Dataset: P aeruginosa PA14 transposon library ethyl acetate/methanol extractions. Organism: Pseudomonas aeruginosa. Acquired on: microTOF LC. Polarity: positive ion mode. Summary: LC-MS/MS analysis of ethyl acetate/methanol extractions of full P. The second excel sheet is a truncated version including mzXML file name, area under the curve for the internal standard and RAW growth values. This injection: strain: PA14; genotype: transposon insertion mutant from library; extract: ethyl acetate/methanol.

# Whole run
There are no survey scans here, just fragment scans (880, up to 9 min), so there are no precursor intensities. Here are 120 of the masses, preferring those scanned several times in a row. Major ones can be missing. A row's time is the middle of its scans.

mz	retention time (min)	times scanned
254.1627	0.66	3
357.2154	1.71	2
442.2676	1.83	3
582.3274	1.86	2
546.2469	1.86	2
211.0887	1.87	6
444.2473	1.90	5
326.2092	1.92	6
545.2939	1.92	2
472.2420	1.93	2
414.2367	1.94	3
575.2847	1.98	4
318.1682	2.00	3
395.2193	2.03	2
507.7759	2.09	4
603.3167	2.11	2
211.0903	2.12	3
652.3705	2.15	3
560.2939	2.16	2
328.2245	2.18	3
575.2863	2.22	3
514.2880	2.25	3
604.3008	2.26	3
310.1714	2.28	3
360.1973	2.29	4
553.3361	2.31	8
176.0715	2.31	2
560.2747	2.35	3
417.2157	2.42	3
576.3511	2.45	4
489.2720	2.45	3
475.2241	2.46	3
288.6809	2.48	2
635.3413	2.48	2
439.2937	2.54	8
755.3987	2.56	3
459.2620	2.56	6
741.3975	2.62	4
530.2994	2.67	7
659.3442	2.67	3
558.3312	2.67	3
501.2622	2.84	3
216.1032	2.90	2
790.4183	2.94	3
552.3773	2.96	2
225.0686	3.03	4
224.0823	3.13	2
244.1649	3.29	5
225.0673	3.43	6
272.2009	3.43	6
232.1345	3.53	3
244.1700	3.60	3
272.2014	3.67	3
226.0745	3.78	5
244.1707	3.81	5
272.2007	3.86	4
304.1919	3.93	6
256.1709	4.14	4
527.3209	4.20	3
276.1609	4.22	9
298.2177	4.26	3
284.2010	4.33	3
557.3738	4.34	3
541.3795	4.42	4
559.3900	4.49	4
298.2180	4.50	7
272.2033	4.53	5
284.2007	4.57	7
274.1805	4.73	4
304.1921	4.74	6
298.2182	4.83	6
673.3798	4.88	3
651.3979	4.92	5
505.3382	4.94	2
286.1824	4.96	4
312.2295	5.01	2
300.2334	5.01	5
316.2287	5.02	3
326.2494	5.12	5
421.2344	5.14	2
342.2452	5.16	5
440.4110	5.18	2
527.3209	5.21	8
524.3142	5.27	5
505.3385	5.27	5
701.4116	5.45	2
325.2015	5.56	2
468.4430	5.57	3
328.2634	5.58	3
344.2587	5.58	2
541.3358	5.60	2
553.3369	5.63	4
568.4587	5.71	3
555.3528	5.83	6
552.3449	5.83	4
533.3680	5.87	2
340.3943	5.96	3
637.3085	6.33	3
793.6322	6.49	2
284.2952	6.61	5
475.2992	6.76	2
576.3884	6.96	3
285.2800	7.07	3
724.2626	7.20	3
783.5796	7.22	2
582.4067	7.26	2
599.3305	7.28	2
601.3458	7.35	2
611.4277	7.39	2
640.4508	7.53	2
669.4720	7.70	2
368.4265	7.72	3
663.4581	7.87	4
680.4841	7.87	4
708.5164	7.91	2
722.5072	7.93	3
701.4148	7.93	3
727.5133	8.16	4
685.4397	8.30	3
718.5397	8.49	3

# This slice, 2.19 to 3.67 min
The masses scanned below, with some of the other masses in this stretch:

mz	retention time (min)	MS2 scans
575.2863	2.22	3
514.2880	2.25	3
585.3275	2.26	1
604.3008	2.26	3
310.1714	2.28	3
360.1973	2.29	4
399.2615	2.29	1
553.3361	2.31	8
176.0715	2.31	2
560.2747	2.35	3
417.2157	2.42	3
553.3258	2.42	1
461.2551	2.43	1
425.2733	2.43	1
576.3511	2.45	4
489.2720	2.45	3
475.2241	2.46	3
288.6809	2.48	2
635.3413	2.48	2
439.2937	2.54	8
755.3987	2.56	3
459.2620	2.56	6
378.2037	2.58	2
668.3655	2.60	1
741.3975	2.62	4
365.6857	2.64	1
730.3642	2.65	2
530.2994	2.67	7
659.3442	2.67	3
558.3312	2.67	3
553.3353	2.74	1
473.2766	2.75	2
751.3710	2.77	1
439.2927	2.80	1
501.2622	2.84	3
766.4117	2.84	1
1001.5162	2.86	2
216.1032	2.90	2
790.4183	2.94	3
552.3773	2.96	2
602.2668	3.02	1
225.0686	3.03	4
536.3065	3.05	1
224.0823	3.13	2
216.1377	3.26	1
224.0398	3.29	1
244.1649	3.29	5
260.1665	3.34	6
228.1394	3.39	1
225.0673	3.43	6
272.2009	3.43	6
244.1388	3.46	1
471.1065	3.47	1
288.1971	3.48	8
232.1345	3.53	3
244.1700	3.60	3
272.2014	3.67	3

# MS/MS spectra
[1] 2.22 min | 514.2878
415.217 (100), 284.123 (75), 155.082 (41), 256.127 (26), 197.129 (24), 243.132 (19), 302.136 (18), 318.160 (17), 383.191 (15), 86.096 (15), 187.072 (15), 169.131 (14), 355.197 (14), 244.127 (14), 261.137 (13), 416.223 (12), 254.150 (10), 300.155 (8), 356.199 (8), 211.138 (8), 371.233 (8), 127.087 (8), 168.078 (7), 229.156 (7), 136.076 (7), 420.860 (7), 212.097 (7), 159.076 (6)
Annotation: Likely formula C23H39N5O8 ([M+H]+, ion C23H40N5O8+). A better scan would help confirm this. (p = 0.90).
Assigned peaks: 86.096 = C5H12N+; 127.087 = C6H11N2O+; 136.076 = C8H10NO+; 155.082 = C7H11N2O2+; 159.076 = C6H11N2O3+; 187.072 = C7H11N2O4+; 197.129 = C10H17N2O2+; 211.138 = C6H19N4O4+; 229.156 = C11H21N2O3+; 254.150 = C12H20N3O3+; 302.136 = C12H20N3O6+; 318.160 = C8H24N5O8+; 383.191 = C17H27N4O6+; 415.217 = C18H31N4O7+ loss of C5H9NO

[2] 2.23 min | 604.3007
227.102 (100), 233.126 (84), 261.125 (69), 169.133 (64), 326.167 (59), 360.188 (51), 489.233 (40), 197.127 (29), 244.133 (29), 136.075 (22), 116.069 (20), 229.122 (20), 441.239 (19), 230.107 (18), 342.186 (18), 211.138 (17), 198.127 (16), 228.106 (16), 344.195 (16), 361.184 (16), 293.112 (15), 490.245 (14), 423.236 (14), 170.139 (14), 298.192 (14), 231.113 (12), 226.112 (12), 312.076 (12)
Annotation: Tentatively beta-casochemotide-1, CC(C)C(NC(=O)C1CCCN1C(=O)C(N)Cc1ccc(O)cc1)C(=O)NC(CCC(=O)O)C(=O)N1CCCC1C(=O)O or a related isomer (C29H41N5O9, [M+H]+). (p = 0.51). Likely class: Polypeptides. A better scan would help confirm this.
Ranked candidates for C29H41N5O9 [M+H]+: beta-casochemotide-1, CC(C)C(NC(=O)C1CCCN1C(=O)C(N)Cc1ccc(O)cc1)C(=O)NC(CCC(=O)O)C(=O)N1CCCC1C(=O)O (0.37); something else (0.63)
Assigned peaks: 136.075 = C8H10NO+; 169.133 = C9H17N2O+; 198.127 = C14H16N+; 211.138 = C6H19N4O4+; 227.102 = C10H15N2O4+; 229.122 = C15H17O2+; 231.113 = C13H15N2O2+; 244.133 = C15H18NO2+; 298.192 = C18H24N3O+; 342.186 = C12H28N3O8+; 489.233 = C24H33N4O7+

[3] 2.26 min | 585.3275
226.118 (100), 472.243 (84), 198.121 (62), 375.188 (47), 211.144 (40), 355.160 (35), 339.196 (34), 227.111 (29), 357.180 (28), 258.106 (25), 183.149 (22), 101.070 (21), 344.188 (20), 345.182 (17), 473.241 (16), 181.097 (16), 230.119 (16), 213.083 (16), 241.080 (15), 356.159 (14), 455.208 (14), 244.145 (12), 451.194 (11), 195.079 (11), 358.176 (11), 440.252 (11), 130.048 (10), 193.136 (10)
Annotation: Likely formula C26H44N6O9 ([M+H]+, ion C26H45N6O9+). A better scan would help confirm this. (p = 0.88).
Assigned peaks: 101.070 = C4H9N2O+; 181.097 = C9H13N2O2+; 183.149 = C10H19N2O+; 211.144 = C11H19N2O2+; 213.083 = C4H13N4O6+; 226.118 = C10H16N3O3+; 230.119 = C14H16NO2+; 244.145 = C14H18N3O+; 339.196 = C11H27N6O6+; 356.159 = C14H22N5O6+; 357.180 = C15H25N4O6+; 455.208 = C20H31N4O8+

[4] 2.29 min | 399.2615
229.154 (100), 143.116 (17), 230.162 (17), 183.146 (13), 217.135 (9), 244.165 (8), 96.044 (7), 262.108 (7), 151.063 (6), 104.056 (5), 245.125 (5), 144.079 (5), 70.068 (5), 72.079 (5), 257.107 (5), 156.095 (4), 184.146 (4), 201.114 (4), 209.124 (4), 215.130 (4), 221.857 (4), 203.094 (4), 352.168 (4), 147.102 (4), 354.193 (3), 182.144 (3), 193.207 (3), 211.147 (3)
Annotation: Likely formula C19H34N4O5 ([M+H]+, ion C19H35N4O5+). (p = 0.71).
Ranked candidates for C19H34N4O5 [M+H]+: CCC(C)C(NC(=O)C1CCCN1C(=O)C(NC(=O)C(C)N)C(C)C)C(=O)O (0.19); something else (0.81)
Assigned peaks: 72.079 = C4H10N+; 96.044 = C5H6NO+; 144.079 = C10H10N+; 209.124 = C6H17N4O4+; 217.135 = C13H17N2O+; 229.154 = C11H21N2O3+; 244.165 = C11H22N3O3+; 245.125 = C9H17N4O4+

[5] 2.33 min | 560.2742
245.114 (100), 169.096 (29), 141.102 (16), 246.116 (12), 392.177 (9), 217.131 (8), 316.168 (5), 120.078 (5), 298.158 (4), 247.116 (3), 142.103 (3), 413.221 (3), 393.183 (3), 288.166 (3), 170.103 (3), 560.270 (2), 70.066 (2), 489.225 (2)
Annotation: Likely CC(N)C(=O)N1CCCC1C(=O)NC(Cc1ccccc1)C(=O)N1CCCC1C(=O)NC(CCC(=O)O)C(=O)O or a close isomer (C27H37N5O8, [M+H]+). (p = 0.77). Likely class: Polypeptides.
Assigned peaks: 141.102 = C7H13N2O+; 169.096 = C8H13N2O2+; 560.270 = precursor

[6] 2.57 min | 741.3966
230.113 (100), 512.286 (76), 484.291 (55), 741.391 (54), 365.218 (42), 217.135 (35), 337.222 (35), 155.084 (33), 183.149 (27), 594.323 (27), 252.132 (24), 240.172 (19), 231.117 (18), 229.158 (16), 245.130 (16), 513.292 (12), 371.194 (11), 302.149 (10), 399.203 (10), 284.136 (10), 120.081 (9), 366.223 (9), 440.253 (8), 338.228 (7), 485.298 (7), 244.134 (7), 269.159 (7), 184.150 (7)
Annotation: Tentatively CCC(C)C(NC(=O)C1CCCN1C(=O)CNC(=O)C1CCCN1C(=O)C(N)Cc1ccccc1)C(=O)N1CCCC1C(=O)NC(CC(N)=O)C(=O)O or a related isomer (C36H52N8O9, [M+H]+). (p = 0.53).
Assigned peaks: 120.081 = C8H10N+; 155.084 = C12H11+; 183.149 = C10H19N2O+; 217.135 = C13H17N2O+; 229.158 = C16H21O+; 741.391 = precursor

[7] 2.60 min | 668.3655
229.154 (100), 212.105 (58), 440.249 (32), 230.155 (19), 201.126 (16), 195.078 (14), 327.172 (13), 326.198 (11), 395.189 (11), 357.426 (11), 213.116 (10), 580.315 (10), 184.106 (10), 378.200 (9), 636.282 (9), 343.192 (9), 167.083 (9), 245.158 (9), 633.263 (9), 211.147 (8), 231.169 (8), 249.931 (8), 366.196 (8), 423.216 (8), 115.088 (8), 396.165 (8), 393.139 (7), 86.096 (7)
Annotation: Likely formula C30H49N7O10 ([M+H]+, ion C30H50N7O10+). A better scan would help confirm this. (p = 0.74).
Assigned peaks: 86.096 = C5H12N+; 115.088 = C5H11N2O+; 167.083 = C8H11N2O2+; 201.126 = C14H17O+; 211.147 = C16H19+; 229.154 = C11H21N2O3+; 231.169 = C11H23N2O3+; 580.315 = C26H42N7O8+ loss of C4H8O2

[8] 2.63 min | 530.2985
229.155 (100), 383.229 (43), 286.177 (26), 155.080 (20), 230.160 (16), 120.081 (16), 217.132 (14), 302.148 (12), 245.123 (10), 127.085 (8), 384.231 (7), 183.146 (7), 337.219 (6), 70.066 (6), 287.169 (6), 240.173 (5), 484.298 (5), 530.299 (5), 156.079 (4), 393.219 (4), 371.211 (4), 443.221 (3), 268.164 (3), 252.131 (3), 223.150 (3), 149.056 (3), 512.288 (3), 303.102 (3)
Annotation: Tentatively CCC(C)C(NC(=O)C1CCCN1C(=O)CNC(=O)C1CCCN1C(=O)C(N)Cc1ccccc1)C(=O)O or a related isomer (C27H39N5O6, [M+H]+). (p = 0.52). Likely class: Polypeptides.
Ranked candidates for C27H39N5O6 [M+H]+: CCC(C)C(NC(=O)C1CCCN1C(=O)CNC(=O)C1CCCN1C(=O)C(N)Cc1ccccc1)C(=O)O (0.36); CC(C)CC(NC(=O)C1CCCN1C(=O)CNC(=O)C1CCCN1C(=O)C(N)Cc1ccccc1)C(=O)O (in silico) (0.08); CCC(C)C(NC(=O)C1CCCN1C(=O)C(Cc1ccccc1)NC(=O)C1CCCN1C(=O)CN)C(=O)O (0.04); something else (0.52)
Assigned peaks: 70.066 = C4H8N+; 120.081 = C8H10N+; 229.155 = C11H21N2O3+; 245.123 = C9H17N4O4+; 287.169 = C12H23N4O4+; 337.219 = C23H29O2+; 530.299 = precursor

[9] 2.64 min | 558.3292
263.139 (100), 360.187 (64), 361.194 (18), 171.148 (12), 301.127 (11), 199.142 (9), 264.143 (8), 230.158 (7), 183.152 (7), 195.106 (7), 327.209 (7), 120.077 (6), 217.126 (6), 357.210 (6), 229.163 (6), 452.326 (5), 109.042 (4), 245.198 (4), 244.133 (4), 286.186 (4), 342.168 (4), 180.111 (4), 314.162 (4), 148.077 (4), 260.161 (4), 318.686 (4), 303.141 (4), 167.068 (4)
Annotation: Likely CC(C)C(N)C(=O)NC(C(=O)N1CCCC1C(=O)N1CCCC1C(=O)NC(Cc1ccccc1)C(=O)O)C(C)C or a close isomer (C29H43N5O6, [M+H]+). (p = 0.74). Likely class: Polypeptides. A better scan would help confirm this.
Assigned peaks: 120.077 = C3H10N3O2+; 171.148 = C9H19N2O+; 244.133 = C15H18NO2+; 245.198 = C11H25N4O2+; 263.139 = C14H19N2O3+; 286.186 = C12H24N5O3+; 327.209 = C20H27N2O2+; 360.187 = C14H26N5O6+

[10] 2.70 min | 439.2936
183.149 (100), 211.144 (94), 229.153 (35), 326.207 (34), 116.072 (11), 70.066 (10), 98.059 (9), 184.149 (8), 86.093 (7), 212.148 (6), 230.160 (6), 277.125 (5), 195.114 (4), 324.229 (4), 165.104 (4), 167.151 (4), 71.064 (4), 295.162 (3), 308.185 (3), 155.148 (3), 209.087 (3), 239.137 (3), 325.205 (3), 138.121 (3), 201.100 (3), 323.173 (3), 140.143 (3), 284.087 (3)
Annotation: Likely formula C22H38N4O5 ([M+H]+, ion C22H39N4O5+). (p = 0.91). Likely class: Polypeptides. A better scan would help confirm this.
Assigned peaks: 70.066 = C4H8N+; 98.059 = C5H8NO+; 116.072 = C5H10NO2+; 183.149 = C10H19N2O+; 195.114 = C10H15N2O2+; 211.144 = C11H19N2O2+; 229.153 = C11H21N2O3+; 324.229 = C17H30N3O3+; 326.207 = C16H28N3O4+

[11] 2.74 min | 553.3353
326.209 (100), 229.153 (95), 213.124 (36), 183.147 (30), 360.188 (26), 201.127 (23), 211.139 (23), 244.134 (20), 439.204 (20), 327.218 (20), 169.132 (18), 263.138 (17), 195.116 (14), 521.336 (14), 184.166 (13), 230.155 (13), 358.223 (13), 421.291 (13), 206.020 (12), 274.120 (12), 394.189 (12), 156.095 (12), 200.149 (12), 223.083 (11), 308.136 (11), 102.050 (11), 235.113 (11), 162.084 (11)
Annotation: Tentatively CCC(C)C(NC(=O)C(N)CC(N)=O)C(=O)N1CCCC1C(=O)N1CCCC1C(=O)NC(CC(C)C)C(=O)O or a related isomer (C26H44N6O7, [M+H]+). (p = 0.52). Likely class: Polypeptides. A better scan would help confirm this.
Ranked candidates for C26H44N6O7 [M+H]+: CCC(C)C(NC(=O)C(N)CC(N)=O)C(=O)N1CCCC1C(=O)N1CCCC1C(=O)NC(CC(C)C)C(=O)O (0.28); CCC(C)C(NC(=O)C1CCCN1C(=O)C1CCCN1C(=O)C(NC(=O)C(N)CC(N)=O)C(C)CC)C(=O)O (in silico) (0.08); something else (0.64)
Assigned peaks: 195.116 = C15H15+; 200.149 = C8H18N5O+; 201.127 = C14H17O+; 211.139 = C6H19N4O4+; 213.124 = C10H17N2O3+; 229.153 = C11H21N2O3+; 244.134 = C15H18NO2+; 308.136 = C13H18N5O4+

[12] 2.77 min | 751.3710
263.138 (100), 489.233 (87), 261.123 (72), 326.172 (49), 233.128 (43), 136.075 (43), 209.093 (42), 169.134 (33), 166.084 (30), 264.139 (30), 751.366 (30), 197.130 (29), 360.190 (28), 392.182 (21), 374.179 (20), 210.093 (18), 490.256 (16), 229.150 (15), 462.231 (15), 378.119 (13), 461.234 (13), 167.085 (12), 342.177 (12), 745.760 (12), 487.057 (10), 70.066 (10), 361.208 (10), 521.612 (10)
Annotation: Likely CC(C)C(NC(=O)C1CCCN1C(=O)C(N)Cc1ccc(O)cc1)C(=O)NC(CCC(=O)O)C(=O)N1CCCC1C(=O)NC(Cc1ccccc1)C(=O)O or a close isomer (C38H50N6O10, [M+H]+). (p = 0.76). Likely class: Carboxylic acids and derivatives.
Assigned peaks: 70.066 = C4H8N+; 136.075 = C8H10NO+; 169.134 = C9H17N2O+; 197.130 = C10H17N2O2+; 209.093 = C10H13N2O3+; 210.093 = C14H12NO+; 233.128 = C13H17N2O2+; 261.123 = C14H17N2O3+; 751.366 = precursor

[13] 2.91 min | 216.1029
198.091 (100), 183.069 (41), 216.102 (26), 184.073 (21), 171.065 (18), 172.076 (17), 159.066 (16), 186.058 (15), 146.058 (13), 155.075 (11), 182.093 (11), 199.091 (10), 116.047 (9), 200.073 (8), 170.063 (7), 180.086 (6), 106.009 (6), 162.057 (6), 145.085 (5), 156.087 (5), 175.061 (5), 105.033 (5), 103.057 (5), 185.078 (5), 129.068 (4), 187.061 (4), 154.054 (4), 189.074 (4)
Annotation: Best ion formula, uncertain: C13H14NO2+. (p = 0.73).
Assigned peaks: 105.033 = C7H5O+; 129.068 = C10H9+ loss of C3H5NO2; 162.057 = C9H8NO2+ loss of C4H6; 172.076 = C11H10NO+ loss of C2H4O; 198.091 = C13H12NO+ loss of H2O; 200.073 = C12H10NO2+ loss of CH4; 216.102 = precursor

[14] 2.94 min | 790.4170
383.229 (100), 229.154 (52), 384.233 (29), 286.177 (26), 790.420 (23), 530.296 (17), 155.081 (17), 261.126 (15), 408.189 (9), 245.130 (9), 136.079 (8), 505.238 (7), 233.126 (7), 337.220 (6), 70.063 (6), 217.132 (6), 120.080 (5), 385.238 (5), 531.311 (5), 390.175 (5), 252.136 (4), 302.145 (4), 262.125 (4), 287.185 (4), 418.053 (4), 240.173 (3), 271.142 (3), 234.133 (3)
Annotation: Best ion formula, uncertain: C41H56N7O9+. A better scan would help confirm this. (p = 0.65).
Ranked candidates for C41H55N7O9 [M+H]+: CCC(C)C(NC(=O)C1CCCN1C(=O)CNC(=O)C1CCCN1C(=O)C(Cc1ccccc1)NC(=O)C1CCCN1C(=O)C(N)Cc1ccc(O)cc1)C(=O)O (0.33); something else (0.67)
Assigned peaks: 120.080 = C8H10N+; 155.081 = C7H11N2O2+; 217.132 = C13H17N2O+; 229.154 = C11H21N2O3+; 790.420 = precursor

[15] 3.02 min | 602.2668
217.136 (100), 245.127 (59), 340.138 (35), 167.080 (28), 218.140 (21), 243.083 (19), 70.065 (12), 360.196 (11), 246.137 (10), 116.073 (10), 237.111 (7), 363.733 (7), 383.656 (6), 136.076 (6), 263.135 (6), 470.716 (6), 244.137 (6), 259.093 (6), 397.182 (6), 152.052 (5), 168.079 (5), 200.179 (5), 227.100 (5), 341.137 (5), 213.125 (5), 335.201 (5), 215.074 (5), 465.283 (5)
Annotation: Likely formula C29H39N5O7S ([M+H]+, ion C29H40N5O7S+). A better scan would help confirm this. (p = 0.89).
Ranked candidates for C29H39N5O7S [M+H]+: CSCCC(NC(=O)C1CCC(=O)N1)C(=O)N1CCCC1C(=O)NC(Cc1ccccc1)C(=O)N1CCCC1C(=O)O (in silico) (0.18); something else (0.82)
Assigned peaks: 70.065 = C4H8N+; 136.076 = C8H10NO+; 152.052 = C8H10NS+; 215.074 = C10H15O3S+; 465.283 = C27H37N4O3+

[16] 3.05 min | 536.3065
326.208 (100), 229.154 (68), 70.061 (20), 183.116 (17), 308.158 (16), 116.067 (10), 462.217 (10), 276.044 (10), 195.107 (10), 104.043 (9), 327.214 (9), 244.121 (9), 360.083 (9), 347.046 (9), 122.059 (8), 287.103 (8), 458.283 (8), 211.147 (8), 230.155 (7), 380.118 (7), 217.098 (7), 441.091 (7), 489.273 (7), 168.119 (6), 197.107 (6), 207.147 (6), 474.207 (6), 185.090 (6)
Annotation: Best ion formula, uncertain: C26H42N5O7+. (p = 0.66).
Assigned peaks: 122.059 = C7H8NO+; 183.116 = C14H15+; 195.107 = C5H15N4O4+; 197.107 = C13H13N2+; 211.147 = C16H19+; 217.098 = C12H13N2O2+; 229.154 = C11H21N2O3+; 244.121 = C12H14N5O+; 287.103 = C15H15N2O4+; 380.118 = C15H18N5O7+; 458.283 = C22H40N3O7+ loss of C4H2N2; 489.273 = C25H37N4O6+ loss of CH5NO

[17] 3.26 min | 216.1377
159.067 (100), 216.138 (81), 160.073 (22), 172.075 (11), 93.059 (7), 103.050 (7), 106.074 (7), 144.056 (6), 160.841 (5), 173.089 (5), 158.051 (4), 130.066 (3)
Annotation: [M+H]+ of C14H17NO; best candidate, uncertain: Pseudane V, CCCCCc1cc(=O)c2ccccc2[nH]1. (p = 0.53). Likely class: Quinolines and derivatives.
Ranked candidates for C14H17NO [M+H]+: Pseudane V, CCCCCc1cc(=O)c2ccccc2[nH]1 (0.53); 2-isopentylquinoline-4-one, CC(C)CCc1cc(=O)c2ccccc2[nH]1 (0.10); something else (0.37)
Assigned peaks: 172.075 = C11H10NO+ loss of C3H8; 216.138 = precursor

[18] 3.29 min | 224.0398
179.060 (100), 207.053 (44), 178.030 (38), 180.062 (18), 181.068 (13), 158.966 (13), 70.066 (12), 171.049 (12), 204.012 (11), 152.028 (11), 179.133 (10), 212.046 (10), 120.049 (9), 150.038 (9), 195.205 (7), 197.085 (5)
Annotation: Best ion formula, uncertain: C10H10NO3S+. A better scan would help confirm this. Some main peaks are unassigned, so the spectrum may be mixed.

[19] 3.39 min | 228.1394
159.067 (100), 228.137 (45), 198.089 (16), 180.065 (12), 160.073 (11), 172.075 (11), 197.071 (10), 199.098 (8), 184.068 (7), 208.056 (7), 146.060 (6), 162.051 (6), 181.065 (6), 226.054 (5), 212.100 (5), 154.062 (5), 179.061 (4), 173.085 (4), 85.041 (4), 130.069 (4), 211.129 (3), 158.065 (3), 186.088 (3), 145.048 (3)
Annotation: Likely formula C15H17NO ([M+H]+, ion C15H18NO+). (p = 0.82).
Assigned peaks: 146.060 = C9H8NO+ loss of C6H10; 172.075 = C11H10NO+ loss of C4H8; 228.137 = precursor

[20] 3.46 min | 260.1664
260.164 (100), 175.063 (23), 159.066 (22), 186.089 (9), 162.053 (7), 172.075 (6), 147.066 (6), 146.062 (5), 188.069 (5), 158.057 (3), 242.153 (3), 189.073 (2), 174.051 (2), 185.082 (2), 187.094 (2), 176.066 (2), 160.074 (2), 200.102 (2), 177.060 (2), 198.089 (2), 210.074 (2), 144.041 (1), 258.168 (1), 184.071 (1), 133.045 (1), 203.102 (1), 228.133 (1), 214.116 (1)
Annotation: Reads as calcium adduct ion (CaC15H26N+). (p = 0.70)

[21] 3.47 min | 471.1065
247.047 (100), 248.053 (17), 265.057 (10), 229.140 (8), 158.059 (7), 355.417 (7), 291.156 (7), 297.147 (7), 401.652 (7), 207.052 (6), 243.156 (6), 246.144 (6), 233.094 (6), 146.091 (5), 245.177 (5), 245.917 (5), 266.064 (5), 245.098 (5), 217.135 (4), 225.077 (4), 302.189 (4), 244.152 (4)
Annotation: Best ion formula, uncertain: C26H16N4NaO4+. A better scan would help confirm this. (p = 0.89).
Assigned peaks: 245.098 = C18H13O+

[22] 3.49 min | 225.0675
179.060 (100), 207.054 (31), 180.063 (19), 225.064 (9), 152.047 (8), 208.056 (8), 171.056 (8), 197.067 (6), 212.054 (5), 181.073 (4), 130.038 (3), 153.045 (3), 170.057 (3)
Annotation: Likely phenazine-1-carboxylic acid, O=C(O)c1cccc2nc3ccccc3nc12 (C13H8N2O2, [M+H]+). (p = 0.89). Likely class: Diazanaphthalenes. A better scan would help confirm this.
Ranked candidates for C13H8N2O2 [M+H]+: phenazine-1-carboxylic acid, O=C(O)c1cccc2nc3ccccc3nc12 (0.89); something else (0.11)
Assigned peaks: 171.056 = C10H7N2O+ loss of C3H2O; 179.060 = C12H7N2+ loss of CH2O2; 207.054 = C13H7N2O+ loss of H2O; 225.064 = precursor

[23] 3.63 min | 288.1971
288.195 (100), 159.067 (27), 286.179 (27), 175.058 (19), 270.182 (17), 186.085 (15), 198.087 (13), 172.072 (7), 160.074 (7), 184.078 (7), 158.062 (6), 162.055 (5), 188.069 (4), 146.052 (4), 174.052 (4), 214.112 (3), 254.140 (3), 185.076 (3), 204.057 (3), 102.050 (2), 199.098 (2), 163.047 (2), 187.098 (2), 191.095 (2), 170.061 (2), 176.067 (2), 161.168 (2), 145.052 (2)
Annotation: Best ion formula, uncertain: C18H26NO2+.

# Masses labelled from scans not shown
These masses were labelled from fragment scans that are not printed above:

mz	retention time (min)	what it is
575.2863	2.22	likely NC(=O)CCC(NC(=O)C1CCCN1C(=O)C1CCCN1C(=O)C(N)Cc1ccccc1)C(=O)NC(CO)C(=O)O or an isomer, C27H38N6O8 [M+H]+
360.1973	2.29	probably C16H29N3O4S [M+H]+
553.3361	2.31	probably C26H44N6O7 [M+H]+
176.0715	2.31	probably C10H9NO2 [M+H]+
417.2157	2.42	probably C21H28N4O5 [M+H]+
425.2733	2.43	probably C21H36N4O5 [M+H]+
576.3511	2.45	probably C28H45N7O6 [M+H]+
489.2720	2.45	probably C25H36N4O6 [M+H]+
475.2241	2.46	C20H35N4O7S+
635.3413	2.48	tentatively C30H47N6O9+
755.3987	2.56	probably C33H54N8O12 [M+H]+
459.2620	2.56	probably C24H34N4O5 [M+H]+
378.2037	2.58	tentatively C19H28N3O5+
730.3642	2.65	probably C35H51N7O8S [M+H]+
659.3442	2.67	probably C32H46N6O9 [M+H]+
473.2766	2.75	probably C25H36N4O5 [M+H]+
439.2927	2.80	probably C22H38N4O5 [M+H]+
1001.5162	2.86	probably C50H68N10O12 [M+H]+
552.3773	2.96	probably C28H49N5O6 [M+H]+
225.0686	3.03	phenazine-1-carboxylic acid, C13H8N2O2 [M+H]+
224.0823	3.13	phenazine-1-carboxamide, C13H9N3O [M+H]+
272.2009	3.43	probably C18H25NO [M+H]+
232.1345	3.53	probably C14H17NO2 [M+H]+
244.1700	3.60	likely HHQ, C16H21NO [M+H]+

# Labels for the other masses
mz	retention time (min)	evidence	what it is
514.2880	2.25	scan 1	probably C23H39N5O8 [M+H]+
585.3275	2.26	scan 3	probably C26H44N6O9 [M+H]+
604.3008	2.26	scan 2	tentatively beta-casochemotide-1 or an isomer, C29H41N5O9 [M+H]+
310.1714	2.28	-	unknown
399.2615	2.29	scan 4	probably C19H34N4O5 [M+H]+
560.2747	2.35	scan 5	likely CC(N)C(=O)N1CCCC1C(=O)NC(Cc1ccccc1)C(=O)N1CCCC1C(=O)NC(CCC(=O)O)C(=O)O or an isomer, C27H37N5O8 [M+H]+
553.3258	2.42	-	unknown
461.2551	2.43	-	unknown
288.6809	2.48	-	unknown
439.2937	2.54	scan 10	probably C22H38N4O5 [M+H]+
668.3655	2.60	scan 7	probably C30H49N7O10 [M+H]+
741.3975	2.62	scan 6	tentatively CCC(C)C(NC(=O)C1CCCN1C(=O)CNC(=O)C1CCCN1C(=O)C(N)Cc1ccccc1)C(=O)N1CCCC1C(=O)NC(CC(N)=O)C(=O)O or an isomer, C36H52N8O9 [M+H]+
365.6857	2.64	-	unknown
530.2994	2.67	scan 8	tentatively CCC(C)C(NC(=O)C1CCCN1C(=O)CNC(=O)C1CCCN1C(=O)C(N)Cc1ccccc1)C(=O)O or an isomer, C27H39N5O6 [M+H]+
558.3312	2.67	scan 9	likely CC(C)C(N)C(=O)NC(C(=O)N1CCCC1C(=O)N1CCCC1C(=O)NC(Cc1ccccc1)C(=O)O)C(C)C or an isomer, C29H43N5O6 [M+H]+
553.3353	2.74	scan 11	tentatively CCC(C)C(NC(=O)C(N)CC(N)=O)C(=O)N1CCCC1C(=O)N1CCCC1C(=O)NC(CC(C)C)C(=O)O or an isomer, C26H44N6O7 [M+H]+
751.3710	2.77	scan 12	likely CC(C)C(NC(=O)C1CCCN1C(=O)C(N)Cc1ccc(O)cc1)C(=O)NC(CCC(=O)O)C(=O)N1CCCC1C(=O)NC(Cc1ccccc1)C(=O)O or an isomer, C38H50N6O10 [M+H]+
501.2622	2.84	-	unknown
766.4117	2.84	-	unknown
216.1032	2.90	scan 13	tentatively C13H14NO2+
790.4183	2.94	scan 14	tentatively C41H56N7O9+
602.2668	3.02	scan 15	probably C29H39N5O7S [M+H]+
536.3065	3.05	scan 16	tentatively C26H42N5O7+
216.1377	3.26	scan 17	tentatively Pseudane V, C14H17NO [M+H]+
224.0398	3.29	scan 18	tentatively C10H10NO3S+ (the spectrum may be mixed)
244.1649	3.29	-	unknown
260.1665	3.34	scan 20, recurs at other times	probably a calcium adduct ion (perhaps background, or a peak's tail)
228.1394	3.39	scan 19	probably C15H17NO [M+H]+
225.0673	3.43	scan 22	likely phenazine-1-carboxylic acid, C13H8N2O2 [M+H]+
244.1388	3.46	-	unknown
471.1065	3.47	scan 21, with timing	probably [2M+Na]+ of the molecule that gives 225.0673 (likely phenazine-1-carboxylic acid)
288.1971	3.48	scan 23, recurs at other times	tentatively C18H26NO2+ (perhaps background, or a peak's tail)
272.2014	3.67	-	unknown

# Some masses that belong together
- At 3.43 min, 2 masses probably come from one molecule, likely phenazine-1-carboxylic acid (C13H8N2O2): 225.0673 [M+H]+ and 471.1065 [2M+Na]+.